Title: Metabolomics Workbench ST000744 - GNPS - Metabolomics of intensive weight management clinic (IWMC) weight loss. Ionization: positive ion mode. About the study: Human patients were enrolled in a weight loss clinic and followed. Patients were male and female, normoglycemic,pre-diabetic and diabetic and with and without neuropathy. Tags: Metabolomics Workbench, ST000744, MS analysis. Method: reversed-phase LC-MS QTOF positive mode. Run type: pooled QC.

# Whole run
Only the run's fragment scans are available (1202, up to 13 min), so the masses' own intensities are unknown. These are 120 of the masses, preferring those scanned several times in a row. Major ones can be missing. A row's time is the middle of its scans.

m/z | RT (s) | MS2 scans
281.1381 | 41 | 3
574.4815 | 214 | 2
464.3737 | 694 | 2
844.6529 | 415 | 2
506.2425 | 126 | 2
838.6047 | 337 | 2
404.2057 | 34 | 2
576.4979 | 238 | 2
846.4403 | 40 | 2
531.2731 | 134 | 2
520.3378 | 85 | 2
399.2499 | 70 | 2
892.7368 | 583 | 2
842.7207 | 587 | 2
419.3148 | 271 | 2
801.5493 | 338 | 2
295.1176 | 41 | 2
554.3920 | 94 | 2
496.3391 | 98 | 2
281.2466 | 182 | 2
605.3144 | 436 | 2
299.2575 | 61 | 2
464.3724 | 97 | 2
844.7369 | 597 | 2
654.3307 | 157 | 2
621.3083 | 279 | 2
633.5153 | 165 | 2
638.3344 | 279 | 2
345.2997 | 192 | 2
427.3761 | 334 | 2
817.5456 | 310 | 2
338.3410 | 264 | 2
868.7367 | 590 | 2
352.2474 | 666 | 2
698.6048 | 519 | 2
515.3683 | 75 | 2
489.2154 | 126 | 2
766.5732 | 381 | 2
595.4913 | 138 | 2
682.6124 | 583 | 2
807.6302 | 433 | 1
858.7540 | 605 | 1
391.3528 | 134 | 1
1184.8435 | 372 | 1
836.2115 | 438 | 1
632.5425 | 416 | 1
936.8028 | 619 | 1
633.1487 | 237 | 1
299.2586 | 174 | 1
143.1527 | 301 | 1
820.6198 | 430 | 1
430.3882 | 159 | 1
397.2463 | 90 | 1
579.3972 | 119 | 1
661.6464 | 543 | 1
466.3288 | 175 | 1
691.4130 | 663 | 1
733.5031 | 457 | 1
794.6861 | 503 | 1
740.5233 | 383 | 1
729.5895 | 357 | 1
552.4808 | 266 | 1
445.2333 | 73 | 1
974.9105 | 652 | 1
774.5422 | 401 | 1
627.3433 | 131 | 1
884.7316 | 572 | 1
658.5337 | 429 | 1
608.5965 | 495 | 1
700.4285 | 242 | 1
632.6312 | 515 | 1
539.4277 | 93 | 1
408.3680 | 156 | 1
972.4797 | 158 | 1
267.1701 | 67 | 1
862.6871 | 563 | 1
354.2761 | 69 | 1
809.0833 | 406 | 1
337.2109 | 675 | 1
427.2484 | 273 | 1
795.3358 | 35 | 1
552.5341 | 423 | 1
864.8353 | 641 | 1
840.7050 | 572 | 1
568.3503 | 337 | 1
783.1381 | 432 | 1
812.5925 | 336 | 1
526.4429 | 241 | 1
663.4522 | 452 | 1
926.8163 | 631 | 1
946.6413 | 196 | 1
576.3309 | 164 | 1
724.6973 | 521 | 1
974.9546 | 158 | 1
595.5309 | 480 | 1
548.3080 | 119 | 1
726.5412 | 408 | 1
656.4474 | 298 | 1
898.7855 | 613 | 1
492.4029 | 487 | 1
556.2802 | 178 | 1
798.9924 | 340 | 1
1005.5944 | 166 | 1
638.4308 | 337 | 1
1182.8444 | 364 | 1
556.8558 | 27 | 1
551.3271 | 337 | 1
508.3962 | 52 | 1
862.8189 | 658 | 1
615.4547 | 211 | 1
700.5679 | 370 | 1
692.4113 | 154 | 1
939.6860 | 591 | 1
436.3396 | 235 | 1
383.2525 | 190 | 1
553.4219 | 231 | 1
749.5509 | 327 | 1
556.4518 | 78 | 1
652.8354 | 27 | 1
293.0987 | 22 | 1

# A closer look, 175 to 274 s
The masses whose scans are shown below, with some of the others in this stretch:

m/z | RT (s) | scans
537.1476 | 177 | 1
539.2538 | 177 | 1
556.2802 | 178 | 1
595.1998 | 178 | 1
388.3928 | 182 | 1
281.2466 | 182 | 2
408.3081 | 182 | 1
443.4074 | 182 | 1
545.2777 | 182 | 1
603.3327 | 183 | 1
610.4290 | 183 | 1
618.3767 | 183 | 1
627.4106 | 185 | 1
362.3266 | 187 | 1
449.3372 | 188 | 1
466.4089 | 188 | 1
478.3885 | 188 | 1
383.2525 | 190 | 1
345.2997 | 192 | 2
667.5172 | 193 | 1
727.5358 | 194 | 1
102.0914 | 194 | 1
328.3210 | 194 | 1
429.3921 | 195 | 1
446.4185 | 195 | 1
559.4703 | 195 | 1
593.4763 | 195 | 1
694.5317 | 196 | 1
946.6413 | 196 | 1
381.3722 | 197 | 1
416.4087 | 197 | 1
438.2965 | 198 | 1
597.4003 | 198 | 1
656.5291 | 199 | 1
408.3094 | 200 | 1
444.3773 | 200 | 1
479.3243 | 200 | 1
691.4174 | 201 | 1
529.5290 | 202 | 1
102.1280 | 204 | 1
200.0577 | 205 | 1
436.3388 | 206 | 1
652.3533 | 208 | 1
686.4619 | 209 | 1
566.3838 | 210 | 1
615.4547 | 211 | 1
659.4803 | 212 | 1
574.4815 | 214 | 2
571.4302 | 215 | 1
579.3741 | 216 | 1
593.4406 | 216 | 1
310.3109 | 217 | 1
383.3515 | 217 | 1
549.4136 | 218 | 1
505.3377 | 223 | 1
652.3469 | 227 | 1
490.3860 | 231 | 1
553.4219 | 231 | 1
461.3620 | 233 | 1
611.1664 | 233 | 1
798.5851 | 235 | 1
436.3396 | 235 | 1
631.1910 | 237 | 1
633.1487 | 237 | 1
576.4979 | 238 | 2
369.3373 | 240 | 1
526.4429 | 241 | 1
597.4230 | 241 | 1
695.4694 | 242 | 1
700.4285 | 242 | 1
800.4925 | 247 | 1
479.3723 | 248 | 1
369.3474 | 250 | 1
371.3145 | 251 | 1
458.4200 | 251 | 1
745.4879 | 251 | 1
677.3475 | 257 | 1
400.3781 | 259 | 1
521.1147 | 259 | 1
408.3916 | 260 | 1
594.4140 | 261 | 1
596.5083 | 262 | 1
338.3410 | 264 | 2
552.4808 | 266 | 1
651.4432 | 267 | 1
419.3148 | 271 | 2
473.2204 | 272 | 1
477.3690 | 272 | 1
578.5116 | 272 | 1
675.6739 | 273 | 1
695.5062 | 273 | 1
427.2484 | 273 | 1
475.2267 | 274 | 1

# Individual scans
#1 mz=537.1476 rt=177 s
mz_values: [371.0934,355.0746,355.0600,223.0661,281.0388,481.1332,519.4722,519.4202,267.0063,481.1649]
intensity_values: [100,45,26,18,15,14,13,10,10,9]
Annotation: Tentative formulas, best first: C23H31NaO11P+ 0.09. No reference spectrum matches.

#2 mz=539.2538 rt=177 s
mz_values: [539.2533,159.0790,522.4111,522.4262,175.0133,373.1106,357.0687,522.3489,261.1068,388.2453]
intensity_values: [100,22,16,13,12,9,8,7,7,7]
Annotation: No formula scored well. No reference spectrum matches.

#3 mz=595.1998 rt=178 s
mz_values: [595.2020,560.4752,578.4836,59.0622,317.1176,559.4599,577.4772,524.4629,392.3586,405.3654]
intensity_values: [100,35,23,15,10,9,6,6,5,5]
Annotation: Ion formula probably C26H36NaO14+.

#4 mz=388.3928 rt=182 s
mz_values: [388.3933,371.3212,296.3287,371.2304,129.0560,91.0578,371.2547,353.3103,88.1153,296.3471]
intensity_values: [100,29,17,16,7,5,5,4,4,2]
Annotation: Ion formula C27H50N+; adduct and structure open.

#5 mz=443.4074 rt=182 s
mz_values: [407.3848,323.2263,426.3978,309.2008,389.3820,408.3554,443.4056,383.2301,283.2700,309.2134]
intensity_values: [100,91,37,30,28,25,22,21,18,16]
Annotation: No formula scored well. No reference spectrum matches.

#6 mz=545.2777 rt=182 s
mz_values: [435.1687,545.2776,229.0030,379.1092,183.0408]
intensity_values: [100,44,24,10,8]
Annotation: Tentative formulas, best first: C27H47O7P2+ 0.16. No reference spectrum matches.

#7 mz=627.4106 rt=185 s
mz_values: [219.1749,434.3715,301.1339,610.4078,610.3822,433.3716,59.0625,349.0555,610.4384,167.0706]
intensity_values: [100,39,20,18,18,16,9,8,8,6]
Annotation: Losses from the precursor: NH3 to 610.3822. Tentative formulas, best first: C35H55N4O6+ 0.26. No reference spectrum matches.

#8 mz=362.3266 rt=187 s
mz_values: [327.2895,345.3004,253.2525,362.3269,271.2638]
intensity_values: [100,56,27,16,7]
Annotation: Likely the lipid MG 17:0 (C20H40O4, [M+NH4]+).
Peak formulas, by exact mass: 253.2525 C17H33O+ | 271.2638 C17H35O2+ | 327.2895 C20H39O3+ | 345.3004 C20H41O4+ | 362.3269 C20H44NO4+ precursor

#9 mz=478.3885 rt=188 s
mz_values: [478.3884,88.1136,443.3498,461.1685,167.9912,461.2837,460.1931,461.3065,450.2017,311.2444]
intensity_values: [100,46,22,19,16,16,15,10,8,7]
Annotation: Ion formula probably C29H52NO4+.

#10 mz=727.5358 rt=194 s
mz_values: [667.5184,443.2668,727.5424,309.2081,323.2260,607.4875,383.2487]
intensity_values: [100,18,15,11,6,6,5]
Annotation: Losses from the precursor: C2H4O2 to 667.5184. Tentative formulas, best first: C40H76N2O7P+ 0.11. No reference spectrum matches.

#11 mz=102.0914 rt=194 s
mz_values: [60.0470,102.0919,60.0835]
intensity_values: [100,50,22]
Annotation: Ion formula probably C5H12NO+.

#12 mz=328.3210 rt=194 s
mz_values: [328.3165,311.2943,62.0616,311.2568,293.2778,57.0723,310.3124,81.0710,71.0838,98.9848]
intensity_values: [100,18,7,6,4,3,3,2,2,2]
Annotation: Losses from the precursor: NH3 to 311.2943, H2O to 310.3124. Fragments with one fitting formula: 81.0710 C6H9+. No formula scored well. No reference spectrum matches.

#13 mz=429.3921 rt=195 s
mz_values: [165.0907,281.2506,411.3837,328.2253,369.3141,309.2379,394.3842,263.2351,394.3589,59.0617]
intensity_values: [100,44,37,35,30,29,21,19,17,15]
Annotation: Ion formula probably C26H53O4+.

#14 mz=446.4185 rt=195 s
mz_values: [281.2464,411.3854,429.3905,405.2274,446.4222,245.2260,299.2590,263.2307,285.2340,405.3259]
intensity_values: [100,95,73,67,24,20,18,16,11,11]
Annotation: C26H56NO4+; most likely C26H52O4 as [M+NH4]+. No structure assigned.

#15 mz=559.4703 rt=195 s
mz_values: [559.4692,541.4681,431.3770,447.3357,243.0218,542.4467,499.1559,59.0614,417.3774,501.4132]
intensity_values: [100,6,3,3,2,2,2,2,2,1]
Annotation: Losses from the precursor: NH3 to 542.4467. Fragments with one fitting formula: 59.0614 C2H7N2+. No formula scored well. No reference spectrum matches.

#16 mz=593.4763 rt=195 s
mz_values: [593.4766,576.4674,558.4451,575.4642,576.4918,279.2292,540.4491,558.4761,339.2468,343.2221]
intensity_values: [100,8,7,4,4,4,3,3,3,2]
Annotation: Ion formula probably C36H65O6+.

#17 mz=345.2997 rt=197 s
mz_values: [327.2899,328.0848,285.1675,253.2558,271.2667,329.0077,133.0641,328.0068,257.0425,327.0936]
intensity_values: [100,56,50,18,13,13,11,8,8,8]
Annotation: Comes out with scan 8, and the two masses fit one molecule, C20H40O4, as [M+NH4]+ there and [M+H]+ here. So this ion is probably C20H41O4+.

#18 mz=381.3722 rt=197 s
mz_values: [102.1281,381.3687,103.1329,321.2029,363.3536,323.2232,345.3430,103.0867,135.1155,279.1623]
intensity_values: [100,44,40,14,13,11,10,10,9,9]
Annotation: Ion formula probably C25H49O2+.

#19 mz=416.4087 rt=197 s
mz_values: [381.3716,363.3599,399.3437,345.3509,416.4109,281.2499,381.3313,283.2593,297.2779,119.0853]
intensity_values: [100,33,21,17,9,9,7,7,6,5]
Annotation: Losses from the precursor: H2O + NH3 to 381.3716. Tentative formulas, best first: C25H54NO3+ 0.60. If C25H54NO3+: peaks explained: 381.3716 C25H49O2+, 363.3599 C25H47O+, 345.3509 C25H45+, 119.0853 C9H11+. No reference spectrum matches.

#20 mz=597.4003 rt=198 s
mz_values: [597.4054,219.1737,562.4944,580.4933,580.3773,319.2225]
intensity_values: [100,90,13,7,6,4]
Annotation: Tentative formulas, best first: C34H53N4O5+ 0.17. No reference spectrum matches.

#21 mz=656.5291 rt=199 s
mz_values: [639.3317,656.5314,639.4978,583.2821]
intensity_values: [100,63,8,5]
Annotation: Ion formula probably C34H74NO10+. A better scan would help confirm this. Much of the strong signal is not assigned to this ion.

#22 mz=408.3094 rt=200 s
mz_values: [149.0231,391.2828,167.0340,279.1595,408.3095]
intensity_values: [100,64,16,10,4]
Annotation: C24H42NO4+; most likely C24H38O4 as [M+NH4]+. No structure assigned. Class: Benzene and substituted derivatives.
Peak formulas, by exact mass: 149.0231 C8H5O3+ | 167.0340 C8H7O4+ | 279.1595 C16H23O4+ | 391.2828 C24H39O4+ | 408.3095 C24H42NO4+ precursor

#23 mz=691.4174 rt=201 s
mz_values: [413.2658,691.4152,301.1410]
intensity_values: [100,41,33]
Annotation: Ion formula probably C40H60NaO8+.
Peak formulas, by exact mass: 301.1410 C16H22NaO4+ | 691.4152 C40H60NaO8+ precursor

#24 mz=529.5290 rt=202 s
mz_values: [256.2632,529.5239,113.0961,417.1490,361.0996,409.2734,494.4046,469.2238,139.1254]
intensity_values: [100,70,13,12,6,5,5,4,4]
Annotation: Tentative formulas, best first: C32H69N2O3+ 0.30. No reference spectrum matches.

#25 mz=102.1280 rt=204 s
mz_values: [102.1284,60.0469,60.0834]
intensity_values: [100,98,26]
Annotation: Ion formula probably C6H16N+.

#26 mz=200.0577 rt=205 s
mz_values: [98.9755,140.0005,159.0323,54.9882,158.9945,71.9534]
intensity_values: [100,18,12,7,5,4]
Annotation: Likely calcium adduct ion: CaC7H14NO3+.

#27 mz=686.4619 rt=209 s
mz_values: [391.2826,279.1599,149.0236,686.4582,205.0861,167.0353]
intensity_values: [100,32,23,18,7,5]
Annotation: Tentative formulas, best first: C40H64NO8+ 0.58. Top candidate: [M+H]+ of C40H63NO8. If C40H64NO8+: fragments: 391.2826 C24H39O4+, 279.1599 C16H23O4+, 205.0861 C12H13O3+, 149.0236 C8H5O3+. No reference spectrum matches.

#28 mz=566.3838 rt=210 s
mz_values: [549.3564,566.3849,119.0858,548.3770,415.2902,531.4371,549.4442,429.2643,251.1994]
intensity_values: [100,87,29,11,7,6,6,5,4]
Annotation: Losses from the precursor: NH3 to 549.3564, H2O to 548.3770. Fragments with one fitting formula: 119.0858 C9H11+. No formula scored well. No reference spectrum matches.

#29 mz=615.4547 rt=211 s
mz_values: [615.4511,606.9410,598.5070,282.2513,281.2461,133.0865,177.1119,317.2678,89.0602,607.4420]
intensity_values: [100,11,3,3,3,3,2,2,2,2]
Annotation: Fragments with one fitting formula: 133.0865 C6H13O3+, 89.0602 C4H9O2+. No formula scored well. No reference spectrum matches.

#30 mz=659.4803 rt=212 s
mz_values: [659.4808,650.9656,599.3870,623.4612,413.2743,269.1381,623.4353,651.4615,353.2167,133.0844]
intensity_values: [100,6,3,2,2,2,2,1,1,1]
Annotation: Losses from the precursor: 2 H2O to 623.4612. No formula scored well. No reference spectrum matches.

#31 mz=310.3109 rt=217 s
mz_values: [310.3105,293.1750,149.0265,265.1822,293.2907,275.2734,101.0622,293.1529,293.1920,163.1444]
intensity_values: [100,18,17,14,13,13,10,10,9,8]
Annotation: Ion formula probably C20H40NO+. This spectrum alone may not be enough to confirm it.

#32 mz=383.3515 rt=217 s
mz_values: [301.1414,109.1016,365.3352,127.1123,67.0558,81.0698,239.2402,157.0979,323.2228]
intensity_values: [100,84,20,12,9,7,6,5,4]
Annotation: Fragments with one fitting formula: 127.1123 C8H15O+, 109.1016 C8H13+, 81.0698 C6H9+. No formula scored well. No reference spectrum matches.

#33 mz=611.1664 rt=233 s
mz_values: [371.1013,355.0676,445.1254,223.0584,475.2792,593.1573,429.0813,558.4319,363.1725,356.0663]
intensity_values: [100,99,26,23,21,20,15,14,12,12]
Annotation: Likely siloxane background ion.

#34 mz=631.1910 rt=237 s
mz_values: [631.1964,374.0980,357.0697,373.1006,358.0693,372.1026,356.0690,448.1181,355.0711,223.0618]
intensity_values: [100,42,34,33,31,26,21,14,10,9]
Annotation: No formula scored well. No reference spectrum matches.

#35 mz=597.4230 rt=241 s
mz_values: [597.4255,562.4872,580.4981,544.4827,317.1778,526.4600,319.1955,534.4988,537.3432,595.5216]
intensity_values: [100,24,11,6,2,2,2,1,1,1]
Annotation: Ion formula probably C36H62KO4+. Another ion of the same compound would help confirm this.

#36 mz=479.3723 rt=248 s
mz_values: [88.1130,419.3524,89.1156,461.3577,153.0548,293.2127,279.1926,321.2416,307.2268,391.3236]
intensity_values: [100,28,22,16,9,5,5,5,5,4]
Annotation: Losses from the precursor: C2H4O2 to 419.3524. Fragments with one fitting formula: 88.1130 C5H14N+. No formula scored well. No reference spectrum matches.

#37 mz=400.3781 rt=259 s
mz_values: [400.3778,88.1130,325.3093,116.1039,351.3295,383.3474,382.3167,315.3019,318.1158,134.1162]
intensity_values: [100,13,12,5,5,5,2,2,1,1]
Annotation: Fragments with one fitting formula: 88.1130 C5H14N+. No formula scored well. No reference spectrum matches.

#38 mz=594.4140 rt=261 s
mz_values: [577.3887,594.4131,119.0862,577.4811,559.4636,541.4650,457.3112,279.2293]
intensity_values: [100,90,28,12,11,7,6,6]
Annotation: Losses from the precursor: NH3 to 577.3887. Fragments with one fitting formula: 119.0862 C9H11+. Tentative formulas, best first: C32H56N3O7+ 0.15. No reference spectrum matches.

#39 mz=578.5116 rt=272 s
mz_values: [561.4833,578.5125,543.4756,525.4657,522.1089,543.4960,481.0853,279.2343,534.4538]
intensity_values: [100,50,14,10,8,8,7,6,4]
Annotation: Losses from the precursor: NH3 to 561.4833, H2O + NH3 to 543.4756. No formula scored well. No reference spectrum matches.

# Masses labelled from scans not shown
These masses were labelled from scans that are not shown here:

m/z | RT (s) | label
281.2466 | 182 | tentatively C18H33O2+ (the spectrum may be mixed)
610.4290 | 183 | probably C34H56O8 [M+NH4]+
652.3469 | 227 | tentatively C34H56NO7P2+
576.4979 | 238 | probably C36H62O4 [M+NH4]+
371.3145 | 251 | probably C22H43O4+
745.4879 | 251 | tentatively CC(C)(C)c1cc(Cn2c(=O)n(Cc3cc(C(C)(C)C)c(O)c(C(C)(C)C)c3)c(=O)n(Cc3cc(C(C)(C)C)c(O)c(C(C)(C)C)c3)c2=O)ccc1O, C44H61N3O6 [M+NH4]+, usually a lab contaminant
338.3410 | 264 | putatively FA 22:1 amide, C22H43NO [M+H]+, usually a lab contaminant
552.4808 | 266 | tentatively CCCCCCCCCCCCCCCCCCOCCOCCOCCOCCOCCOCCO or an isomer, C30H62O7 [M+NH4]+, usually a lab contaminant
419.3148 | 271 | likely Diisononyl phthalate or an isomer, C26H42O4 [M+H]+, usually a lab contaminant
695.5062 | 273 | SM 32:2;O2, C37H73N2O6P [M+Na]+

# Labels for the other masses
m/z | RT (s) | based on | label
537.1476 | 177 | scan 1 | unknown
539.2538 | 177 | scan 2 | unknown
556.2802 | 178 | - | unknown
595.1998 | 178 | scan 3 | tentatively C26H36NaO14+
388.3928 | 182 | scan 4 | probably C27H50N+
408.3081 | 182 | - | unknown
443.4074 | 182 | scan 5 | unknown
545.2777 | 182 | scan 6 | unknown
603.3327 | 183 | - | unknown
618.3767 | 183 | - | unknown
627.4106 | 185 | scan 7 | unknown
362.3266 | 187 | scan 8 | likely MG 17:0, C20H40O4 [M+NH4]+
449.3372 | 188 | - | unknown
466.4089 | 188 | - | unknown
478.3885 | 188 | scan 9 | tentatively C29H52NO4+
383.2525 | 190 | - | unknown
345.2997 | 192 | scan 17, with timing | probably [M+H]+ of the molecule that gives 362.3266 (likely MG 17:0)
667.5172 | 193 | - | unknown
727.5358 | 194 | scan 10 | unknown
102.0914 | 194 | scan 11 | tentatively C5H12NO+
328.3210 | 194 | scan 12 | unknown
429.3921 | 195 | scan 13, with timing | probably [M+H]+ of the molecule that gives 446.4185 (C26H52O4)
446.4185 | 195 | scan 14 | probably C26H52O4 [M+NH4]+
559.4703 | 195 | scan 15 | unknown
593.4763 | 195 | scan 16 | tentatively C36H65O6+
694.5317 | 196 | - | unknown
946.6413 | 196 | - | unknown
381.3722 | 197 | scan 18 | tentatively C25H49O2+
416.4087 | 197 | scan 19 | unknown
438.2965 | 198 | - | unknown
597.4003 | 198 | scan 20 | unknown
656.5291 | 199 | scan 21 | tentatively C34H74NO10+ (the spectrum may be mixed)
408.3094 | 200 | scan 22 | probably C24H38O4 [M+NH4]+
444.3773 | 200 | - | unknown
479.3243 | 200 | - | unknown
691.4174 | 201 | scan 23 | tentatively C40H60NaO8+
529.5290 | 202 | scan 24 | unknown
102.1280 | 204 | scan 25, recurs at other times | tentatively C6H16N+ (perhaps background, or a peak's tail)
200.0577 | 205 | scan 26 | probably a calcium adduct ion
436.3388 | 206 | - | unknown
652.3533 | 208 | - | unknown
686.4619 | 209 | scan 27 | unknown
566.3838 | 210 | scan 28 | unknown
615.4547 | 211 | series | likely an ethoxylated polymer, one of a series with steps of C2H4O
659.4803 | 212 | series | likely an ethoxylated polymer, one of a series with steps of C2H4O
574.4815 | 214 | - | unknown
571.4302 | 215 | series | likely an ethoxylated polymer, one of a series with steps of C2H4O
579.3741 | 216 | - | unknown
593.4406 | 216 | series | likely an ethoxylated polymer, one of a series with steps of C2H4O
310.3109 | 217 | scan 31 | tentatively C20H40NO+
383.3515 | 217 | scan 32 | unknown
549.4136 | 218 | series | likely an ethoxylated polymer, one of a series with steps of C2H4O
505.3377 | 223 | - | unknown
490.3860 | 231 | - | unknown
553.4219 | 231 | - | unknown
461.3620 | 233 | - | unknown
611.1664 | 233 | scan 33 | probably a siloxane background ion
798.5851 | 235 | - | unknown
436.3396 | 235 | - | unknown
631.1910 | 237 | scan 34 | unknown
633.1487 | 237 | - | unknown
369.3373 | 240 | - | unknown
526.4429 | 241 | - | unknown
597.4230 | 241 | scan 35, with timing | probably [M+K]+ of the molecule that gives 576.4979 (C36H62O4)
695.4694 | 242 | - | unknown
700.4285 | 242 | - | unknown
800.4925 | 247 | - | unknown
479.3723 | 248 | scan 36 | unknown
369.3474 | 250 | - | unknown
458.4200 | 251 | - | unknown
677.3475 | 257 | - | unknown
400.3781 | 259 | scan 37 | unknown
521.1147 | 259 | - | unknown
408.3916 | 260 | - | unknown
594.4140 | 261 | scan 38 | unknown
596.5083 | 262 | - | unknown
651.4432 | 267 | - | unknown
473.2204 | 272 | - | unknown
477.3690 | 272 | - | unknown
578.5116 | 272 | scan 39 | unknown
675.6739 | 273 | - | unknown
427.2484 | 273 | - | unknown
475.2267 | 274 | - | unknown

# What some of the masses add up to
- At 187 s, 2 masses probably come from one molecule, likely MG 17:0 (C20H40O4): 362.3266 [M+NH4]+ and 345.2997 [M+H]+.
- At 195 s, 2 masses probably come from one molecule, C26H52O4: 446.4185 [M+NH4]+ and 429.3921 [M+H]+.
- At 238 s, 2 masses probably come from one molecule, C36H62O4: 576.4979 [M+NH4]+ and 597.4230 [M+K]+.